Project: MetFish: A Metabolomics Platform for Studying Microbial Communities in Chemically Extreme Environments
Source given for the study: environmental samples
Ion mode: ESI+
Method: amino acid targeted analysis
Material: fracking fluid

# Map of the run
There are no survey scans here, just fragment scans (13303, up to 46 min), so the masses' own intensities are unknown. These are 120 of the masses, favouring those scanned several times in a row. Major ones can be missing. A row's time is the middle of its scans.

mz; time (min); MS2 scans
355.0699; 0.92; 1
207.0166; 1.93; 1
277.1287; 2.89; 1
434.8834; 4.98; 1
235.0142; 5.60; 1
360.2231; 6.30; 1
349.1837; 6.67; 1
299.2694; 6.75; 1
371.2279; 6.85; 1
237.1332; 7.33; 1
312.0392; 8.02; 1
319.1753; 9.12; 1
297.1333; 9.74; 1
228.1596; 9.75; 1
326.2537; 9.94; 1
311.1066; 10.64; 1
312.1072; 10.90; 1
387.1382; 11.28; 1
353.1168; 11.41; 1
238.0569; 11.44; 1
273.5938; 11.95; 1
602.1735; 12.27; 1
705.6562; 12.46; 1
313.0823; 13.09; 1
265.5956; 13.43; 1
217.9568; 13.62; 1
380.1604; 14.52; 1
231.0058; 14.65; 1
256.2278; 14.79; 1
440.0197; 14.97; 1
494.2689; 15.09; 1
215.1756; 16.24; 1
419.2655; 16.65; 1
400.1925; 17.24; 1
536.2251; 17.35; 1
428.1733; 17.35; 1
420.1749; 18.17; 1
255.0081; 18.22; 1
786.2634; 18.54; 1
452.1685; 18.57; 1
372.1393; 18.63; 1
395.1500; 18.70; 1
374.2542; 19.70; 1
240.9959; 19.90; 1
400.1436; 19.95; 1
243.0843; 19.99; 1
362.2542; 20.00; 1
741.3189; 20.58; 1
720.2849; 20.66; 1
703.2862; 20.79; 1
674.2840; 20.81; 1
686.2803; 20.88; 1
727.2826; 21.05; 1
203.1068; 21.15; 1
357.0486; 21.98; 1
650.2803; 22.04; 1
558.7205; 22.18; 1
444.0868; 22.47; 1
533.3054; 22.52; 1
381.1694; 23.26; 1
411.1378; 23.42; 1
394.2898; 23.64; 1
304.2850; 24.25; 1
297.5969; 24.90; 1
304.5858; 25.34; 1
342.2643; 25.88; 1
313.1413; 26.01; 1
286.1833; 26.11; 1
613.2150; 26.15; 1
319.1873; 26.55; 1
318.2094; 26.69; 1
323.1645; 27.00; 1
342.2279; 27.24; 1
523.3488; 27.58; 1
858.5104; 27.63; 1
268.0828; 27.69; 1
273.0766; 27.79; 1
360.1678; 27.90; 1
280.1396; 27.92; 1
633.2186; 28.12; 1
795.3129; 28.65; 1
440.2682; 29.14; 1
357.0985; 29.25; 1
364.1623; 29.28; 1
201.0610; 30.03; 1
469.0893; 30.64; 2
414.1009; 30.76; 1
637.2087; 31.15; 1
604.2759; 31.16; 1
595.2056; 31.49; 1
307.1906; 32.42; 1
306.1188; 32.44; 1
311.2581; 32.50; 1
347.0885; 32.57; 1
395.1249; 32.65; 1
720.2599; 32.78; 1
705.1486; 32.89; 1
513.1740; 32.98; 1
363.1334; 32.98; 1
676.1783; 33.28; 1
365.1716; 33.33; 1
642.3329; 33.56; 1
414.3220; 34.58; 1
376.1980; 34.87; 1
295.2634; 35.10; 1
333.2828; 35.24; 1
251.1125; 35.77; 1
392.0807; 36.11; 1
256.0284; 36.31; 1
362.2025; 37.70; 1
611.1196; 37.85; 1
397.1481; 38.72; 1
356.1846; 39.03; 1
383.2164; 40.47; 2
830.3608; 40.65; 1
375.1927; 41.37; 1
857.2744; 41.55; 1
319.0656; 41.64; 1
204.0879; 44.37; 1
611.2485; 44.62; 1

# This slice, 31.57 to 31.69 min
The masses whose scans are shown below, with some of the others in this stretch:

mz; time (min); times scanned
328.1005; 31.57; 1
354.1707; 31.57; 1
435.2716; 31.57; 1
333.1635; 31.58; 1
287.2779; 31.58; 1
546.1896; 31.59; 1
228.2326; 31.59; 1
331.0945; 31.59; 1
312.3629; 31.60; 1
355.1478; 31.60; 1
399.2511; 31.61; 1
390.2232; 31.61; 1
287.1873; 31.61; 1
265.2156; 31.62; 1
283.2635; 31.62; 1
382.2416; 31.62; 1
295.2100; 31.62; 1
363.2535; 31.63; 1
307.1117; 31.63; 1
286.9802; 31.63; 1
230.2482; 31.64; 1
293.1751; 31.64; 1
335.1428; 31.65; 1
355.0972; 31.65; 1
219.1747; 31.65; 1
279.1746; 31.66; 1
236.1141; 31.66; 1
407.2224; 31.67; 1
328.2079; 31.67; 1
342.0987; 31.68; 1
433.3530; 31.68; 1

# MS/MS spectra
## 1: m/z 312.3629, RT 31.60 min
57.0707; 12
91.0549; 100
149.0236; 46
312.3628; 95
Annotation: Ion formula probably C21H46N+. This spectrum alone may not be enough to confirm it.

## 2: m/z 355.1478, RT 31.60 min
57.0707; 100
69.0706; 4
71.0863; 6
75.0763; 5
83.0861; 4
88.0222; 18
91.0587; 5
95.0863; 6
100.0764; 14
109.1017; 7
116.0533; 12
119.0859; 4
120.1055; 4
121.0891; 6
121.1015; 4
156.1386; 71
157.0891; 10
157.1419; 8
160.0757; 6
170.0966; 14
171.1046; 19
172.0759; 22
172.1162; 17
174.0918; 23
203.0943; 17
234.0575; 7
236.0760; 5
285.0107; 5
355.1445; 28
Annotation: Candidate ion formulas, none certain: C20H23N2O2S+ 0.84. If right, neutral C20H22N2O2S, [M+H]+. Assuming C20H23N2O2S+: fragments: 236.0760 C12H14NO2S+, 172.0759 C11H10NO+, 160.0757 C10H10NO+, 121.1015 C9H13+, 119.0859 C9H11+, 116.0533 C5H10NS+, 109.1017 C8H13+, 100.0764 C5H10NO+, 95.0863 C7H11+, 91.0587 C4H11S+, 88.0222 C3H6NS+, 83.0861 C6H11+, 71.0863 C5H11+, 69.0706 C5H9+, 57.0707 C4H9+.

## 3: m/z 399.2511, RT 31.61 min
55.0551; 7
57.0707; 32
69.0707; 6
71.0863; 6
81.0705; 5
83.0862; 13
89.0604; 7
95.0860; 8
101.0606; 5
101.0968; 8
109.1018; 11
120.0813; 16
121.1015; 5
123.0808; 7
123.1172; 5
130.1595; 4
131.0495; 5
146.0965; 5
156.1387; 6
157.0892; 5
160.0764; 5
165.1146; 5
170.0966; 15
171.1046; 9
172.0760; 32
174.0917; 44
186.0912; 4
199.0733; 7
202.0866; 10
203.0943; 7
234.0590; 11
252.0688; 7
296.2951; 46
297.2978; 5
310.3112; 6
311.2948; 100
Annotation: Fragments with one fitting formula: 121.1015 C9H13+, 120.0813 C8H10N+, 109.1018 C8H13+, 101.0968 C6H13O+, 101.0606 C5H9O2+, 95.0860 C7H11+, 89.0604 C4H9O2+, 83.0862 C6H11+, 81.0705 C6H9+, 71.0863 C5H11+, 69.0707 C5H9+, 57.0707 C4H9+, 55.0551 C4H7+.

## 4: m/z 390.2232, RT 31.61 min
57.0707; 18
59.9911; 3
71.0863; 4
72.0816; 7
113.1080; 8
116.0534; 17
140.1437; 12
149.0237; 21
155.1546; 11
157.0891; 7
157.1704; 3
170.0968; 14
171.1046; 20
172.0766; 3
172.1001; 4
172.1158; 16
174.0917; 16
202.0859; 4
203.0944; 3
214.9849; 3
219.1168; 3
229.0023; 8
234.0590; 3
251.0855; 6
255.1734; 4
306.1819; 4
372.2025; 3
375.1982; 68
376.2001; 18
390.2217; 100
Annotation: C21H32N3O2S+; most likely C21H31N3O2S as [M+H]+. No structure assigned.
Peak formulas, by exact mass:
  m/z 390.2217 C21H32N3O2S+ precursor
  m/z 375.1982 C20H29N3O2S+•
  m/z 251.0855 C12H15N2O2S+
  m/z 234.0590 C12H12NO2S+
  m/z 219.1168 C9H19N2O2S+
  m/z 172.1158 C9H18NS+
  m/z 172.0766 C11H10NO+
  m/z 157.1704 C9H21N2+
  m/z 157.0891 C11H11N+•
  m/z 155.1546 C9H19N2+
  m/z 140.1437 C9H18N+
  m/z 116.0534 C5H10NS+
  m/z 113.1080 C6H13N2+
  m/z 72.0816 C4H10N+
  m/z 71.0863 C5H11+
  m/z 59.9911 CH2NS+
  m/z 57.0707 C4H9+

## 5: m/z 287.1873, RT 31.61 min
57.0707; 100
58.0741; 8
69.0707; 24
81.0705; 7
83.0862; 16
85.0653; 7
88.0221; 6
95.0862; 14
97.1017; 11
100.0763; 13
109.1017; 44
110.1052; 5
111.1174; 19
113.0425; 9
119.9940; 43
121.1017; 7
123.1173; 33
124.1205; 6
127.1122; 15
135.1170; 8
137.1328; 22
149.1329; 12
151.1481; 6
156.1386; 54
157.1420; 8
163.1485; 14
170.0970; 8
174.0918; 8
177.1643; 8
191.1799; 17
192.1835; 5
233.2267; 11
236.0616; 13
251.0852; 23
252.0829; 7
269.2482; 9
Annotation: Ion formula probably C15H28NO2S+. The selected precursor is its M+1 isotope peak.

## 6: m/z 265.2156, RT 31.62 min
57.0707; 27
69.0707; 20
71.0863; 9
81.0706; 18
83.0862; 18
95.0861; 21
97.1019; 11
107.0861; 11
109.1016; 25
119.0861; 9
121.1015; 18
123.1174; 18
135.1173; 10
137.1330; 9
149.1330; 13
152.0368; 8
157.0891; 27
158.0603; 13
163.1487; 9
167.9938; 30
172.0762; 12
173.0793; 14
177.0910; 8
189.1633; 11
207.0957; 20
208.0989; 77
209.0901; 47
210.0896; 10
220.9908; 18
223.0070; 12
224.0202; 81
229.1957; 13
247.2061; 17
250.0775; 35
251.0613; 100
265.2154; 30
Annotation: Composition C17H29O2+; not identified further.

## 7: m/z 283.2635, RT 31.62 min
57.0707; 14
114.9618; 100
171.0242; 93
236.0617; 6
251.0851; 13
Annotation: Ion formula probably C18H35O2+. Much of the strong signal is not assigned to this ion.

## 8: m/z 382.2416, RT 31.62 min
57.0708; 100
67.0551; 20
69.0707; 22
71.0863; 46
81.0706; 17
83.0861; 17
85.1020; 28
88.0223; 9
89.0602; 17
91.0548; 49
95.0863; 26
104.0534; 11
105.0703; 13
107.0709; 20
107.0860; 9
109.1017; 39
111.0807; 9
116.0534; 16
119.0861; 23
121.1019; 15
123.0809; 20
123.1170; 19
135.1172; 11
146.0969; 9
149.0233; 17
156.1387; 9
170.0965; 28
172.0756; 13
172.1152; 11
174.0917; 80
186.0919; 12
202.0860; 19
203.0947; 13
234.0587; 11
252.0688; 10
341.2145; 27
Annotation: Ion formula probably C21H36NO3S+.
Peak formulas, by exact mass:
  m/z 203.0947 C12H13NO2+•
  m/z 186.0919 C12H12NO+
  m/z 172.0756 C11H10NO+
  m/z 156.1387 C9H18NO+
  m/z 149.0233 C8H5O3+
  m/z 135.1172 C10H15+
  m/z 123.1170 C9H15+
  m/z 123.0809 C8H11O+
  m/z 121.1019 C9H13+
  m/z 119.0861 C9H11+
  m/z 111.0807 C7H11O+
  m/z 109.1017 C8H13+
  m/z 107.0860 C8H11+
  m/z 107.0709 C4H11O3+
  m/z 105.0703 C8H9+
  m/z 95.0863 C7H11+
  m/z 91.0548 C7H7+
  m/z 85.1020 C6H13+
  m/z 83.0861 C6H11+
  m/z 81.0706 C6H9+
  m/z 71.0863 C5H11+
  m/z 69.0707 C5H9+
  m/z 67.0551 C5H7+
  m/z 57.0708 C4H9+

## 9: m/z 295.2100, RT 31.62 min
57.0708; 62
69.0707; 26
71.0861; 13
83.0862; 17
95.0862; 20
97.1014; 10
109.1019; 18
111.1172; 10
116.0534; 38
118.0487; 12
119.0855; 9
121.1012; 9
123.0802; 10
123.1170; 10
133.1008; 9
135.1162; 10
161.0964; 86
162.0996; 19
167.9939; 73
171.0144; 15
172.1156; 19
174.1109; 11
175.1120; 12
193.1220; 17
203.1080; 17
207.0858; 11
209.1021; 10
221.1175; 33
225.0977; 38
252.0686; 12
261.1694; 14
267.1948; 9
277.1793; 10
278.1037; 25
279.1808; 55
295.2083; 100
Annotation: Fragments with one fitting formula: 123.1170 C9H15+, 121.1012 C9H13+, 119.0855 C9H11+, 111.1172 C8H15+, 109.1019 C8H13+, 97.1014 C7H13+, 95.0862 C7H11+, 83.0862 C6H11+, 71.0861 C5H11+, 69.0707 C5H9+, 57.0708 C4H9+.

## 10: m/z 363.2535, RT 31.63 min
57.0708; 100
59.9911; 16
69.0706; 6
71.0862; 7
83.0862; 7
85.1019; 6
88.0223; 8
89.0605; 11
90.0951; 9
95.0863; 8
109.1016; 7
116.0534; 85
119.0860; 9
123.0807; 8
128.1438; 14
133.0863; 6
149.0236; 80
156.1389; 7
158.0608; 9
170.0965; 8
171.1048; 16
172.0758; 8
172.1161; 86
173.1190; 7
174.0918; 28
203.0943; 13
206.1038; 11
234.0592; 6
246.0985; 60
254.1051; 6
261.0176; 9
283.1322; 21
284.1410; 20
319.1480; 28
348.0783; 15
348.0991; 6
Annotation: C22H35O4+; most likely C22H34O4 as [M+H]+. No structure assigned. Much of the strong signal is not assigned to this ion.

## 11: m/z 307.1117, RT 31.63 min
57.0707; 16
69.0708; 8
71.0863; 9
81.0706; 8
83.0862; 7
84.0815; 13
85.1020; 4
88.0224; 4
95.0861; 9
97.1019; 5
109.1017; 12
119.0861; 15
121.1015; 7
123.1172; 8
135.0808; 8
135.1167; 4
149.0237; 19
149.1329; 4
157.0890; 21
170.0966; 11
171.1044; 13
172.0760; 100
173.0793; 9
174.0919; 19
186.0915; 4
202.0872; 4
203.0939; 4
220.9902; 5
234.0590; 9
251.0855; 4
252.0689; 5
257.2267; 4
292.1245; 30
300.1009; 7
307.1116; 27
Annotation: Ion formula probably C15H19N2O3S+.
Peak formulas, by exact mass:
  m/z 307.1116 C15H19N2O3S+ precursor
  m/z 251.0855 C12H15N2O2S+ (loss of C3H4O)
  m/z 234.0590 C12H12NO2S+ (loss of C3H7NO)
  m/z 202.0872 C12H12NO2+
  m/z 186.0915 C12H12NO+
  m/z 172.0760 C11H10NO+
  m/z 157.0890 C11H11N+•
  m/z 149.1329 C11H17+
  m/z 149.0237 C8H5O3+
  m/z 135.1167 C10H15+
  m/z 135.0808 C9H11O+
  m/z 123.1172 C9H15+
  m/z 121.1015 C9H13+
  m/z 119.0861 C9H11+
  m/z 109.1017 C8H13+
  m/z 97.1019 C7H13+
  m/z 95.0861 C7H11+
  m/z 88.0224 C3H6NS+
  m/z 85.1020 C6H13+
  m/z 84.0815 C5H10N+
  m/z 83.0862 C6H11+
  m/z 81.0706 C6H9+
  m/z 71.0863 C5H11+
  m/z 69.0708 C5H9+
  m/z 57.0707 C4H9+

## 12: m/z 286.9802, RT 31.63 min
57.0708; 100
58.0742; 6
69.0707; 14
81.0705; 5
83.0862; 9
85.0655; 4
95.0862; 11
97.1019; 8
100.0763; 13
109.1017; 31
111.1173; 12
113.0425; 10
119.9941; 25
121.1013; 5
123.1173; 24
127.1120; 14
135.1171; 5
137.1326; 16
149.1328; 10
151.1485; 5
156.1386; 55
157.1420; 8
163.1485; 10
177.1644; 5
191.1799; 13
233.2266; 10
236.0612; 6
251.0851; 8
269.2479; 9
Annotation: Fragments with one fitting formula: 83.0862 C6H11+, 81.0705 C6H9+, 69.0707 C5H9+, 57.0708 C4H9+.

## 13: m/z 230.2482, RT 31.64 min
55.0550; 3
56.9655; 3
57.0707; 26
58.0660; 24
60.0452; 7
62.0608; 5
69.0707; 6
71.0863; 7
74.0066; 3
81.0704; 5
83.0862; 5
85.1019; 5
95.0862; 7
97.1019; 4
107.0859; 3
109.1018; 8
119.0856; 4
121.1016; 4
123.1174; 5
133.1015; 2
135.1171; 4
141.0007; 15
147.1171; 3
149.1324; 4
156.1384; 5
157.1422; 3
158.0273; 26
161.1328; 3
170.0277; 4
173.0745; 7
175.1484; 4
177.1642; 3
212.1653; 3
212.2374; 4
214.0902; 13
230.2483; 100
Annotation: Composition C14H32NO+; not identified further.
Peak formulas, by exact mass:
  m/z 230.2483 C14H32NO+ precursor
  m/z 212.2374 C14H30N+ (loss of H2O)
  m/z 123.1174 C9H15+
  m/z 109.1018 C8H13+
  m/z 97.1019 C7H13+
  m/z 95.0862 C7H11+
  m/z 85.1019 C6H13+
  m/z 83.0862 C6H11+
  m/z 81.0704 C6H9+
  m/z 71.0863 C5H11+
  m/z 69.0707 C5H9+
  m/z 57.0707 C4H9+
  m/z 55.0550 C4H7+

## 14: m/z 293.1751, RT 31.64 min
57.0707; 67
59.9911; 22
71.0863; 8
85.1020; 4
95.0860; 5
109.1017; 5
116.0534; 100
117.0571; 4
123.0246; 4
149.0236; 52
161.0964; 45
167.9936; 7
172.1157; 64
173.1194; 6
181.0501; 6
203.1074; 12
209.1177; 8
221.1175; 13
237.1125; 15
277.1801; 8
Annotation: Ion formula probably C17H25O4+.
Peak formulas, by exact mass:
  m/z 237.1125 C13H17O4+ (loss of C4H8)
  m/z 221.1175 C13H17O3+ (loss of C4H8O)
  m/z 209.1177 C12H17O3+ (loss of C5H8O)
  m/z 203.1074 C13H15O2+ (loss of C4H10O2)
  m/z 181.0501 C9H9O4+
  m/z 161.0964 C11H13O+
  m/z 149.0236 C8H5O3+
  m/z 109.1017 C8H13+
  m/z 95.0860 C7H11+
  m/z 85.1020 C6H13+
  m/z 71.0863 C5H11+
  m/z 57.0707 C4H9+

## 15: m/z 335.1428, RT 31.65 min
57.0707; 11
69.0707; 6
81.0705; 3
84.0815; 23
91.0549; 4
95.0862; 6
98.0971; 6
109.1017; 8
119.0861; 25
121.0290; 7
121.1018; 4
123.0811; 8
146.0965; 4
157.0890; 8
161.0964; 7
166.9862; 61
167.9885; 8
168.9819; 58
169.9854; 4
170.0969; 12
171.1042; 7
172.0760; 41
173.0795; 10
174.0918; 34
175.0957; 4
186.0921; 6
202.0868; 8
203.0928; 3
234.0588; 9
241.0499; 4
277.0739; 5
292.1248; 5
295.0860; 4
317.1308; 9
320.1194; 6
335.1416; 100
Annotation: Reads as calcium adduct ion (CaC11H27N4O3S+).

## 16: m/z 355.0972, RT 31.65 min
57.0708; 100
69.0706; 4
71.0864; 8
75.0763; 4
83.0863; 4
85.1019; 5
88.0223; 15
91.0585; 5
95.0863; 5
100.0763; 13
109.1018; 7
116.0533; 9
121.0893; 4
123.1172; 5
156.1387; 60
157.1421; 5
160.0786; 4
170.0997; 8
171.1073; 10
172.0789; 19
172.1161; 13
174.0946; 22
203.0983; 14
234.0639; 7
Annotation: Fragments with one fitting formula: 109.1018 C8H13+, 100.0763 C5H10NO+, 71.0864 C5H11+, 57.0708 C4H9+.

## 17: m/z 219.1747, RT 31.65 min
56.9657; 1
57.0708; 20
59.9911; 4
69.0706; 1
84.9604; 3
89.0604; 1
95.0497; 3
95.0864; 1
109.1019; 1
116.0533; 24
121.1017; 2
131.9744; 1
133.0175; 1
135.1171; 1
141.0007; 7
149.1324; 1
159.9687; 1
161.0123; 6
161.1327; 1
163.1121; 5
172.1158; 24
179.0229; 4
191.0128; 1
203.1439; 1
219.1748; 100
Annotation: Ion formula probably C15H23O+.

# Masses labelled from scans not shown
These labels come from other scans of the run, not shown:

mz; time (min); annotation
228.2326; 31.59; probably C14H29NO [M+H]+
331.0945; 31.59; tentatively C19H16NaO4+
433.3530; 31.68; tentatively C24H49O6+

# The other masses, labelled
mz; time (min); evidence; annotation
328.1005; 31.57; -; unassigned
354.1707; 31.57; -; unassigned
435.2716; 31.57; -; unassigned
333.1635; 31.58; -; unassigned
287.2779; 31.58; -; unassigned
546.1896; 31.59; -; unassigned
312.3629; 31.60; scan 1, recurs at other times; tentatively C21H46N+ (perhaps background, or a peak's tail)
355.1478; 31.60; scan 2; unassigned
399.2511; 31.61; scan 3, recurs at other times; unassigned (perhaps background, or a peak's tail)
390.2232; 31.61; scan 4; probably C21H31N3O2S [M+H]+
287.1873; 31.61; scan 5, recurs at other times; perhaps an isotope peak of C15H28NO2S+ (perhaps background, or a peak's tail)
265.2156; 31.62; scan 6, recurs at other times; probably C17H29O2+ (perhaps background, or a peak's tail)
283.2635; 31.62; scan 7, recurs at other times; tentatively C18H35O2+ (the spectrum may be mixed) (perhaps background, or a peak's tail)
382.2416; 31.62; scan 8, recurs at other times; tentatively C21H36NO3S+ (perhaps background, or a peak's tail)
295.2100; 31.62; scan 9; unassigned
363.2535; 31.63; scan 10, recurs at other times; probably C22H34O4 [M+H]+ (the spectrum may be mixed) (perhaps background, or a peak's tail)
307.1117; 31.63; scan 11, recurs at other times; tentatively C15H19N2O3S+ (perhaps background, or a peak's tail)
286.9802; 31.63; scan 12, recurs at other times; unassigned (perhaps background, or a peak's tail)
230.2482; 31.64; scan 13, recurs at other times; C14H32NO+ (perhaps background, or a peak's tail)
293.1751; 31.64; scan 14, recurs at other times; tentatively C17H25O4+ (perhaps background, or a peak's tail)
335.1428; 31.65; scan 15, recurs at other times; probably a calcium adduct ion (perhaps background, or a peak's tail)
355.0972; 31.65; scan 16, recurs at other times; unassigned (perhaps background, or a peak's tail)
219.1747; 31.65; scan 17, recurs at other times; tentatively C15H23O+ (perhaps background, or a peak's tail)
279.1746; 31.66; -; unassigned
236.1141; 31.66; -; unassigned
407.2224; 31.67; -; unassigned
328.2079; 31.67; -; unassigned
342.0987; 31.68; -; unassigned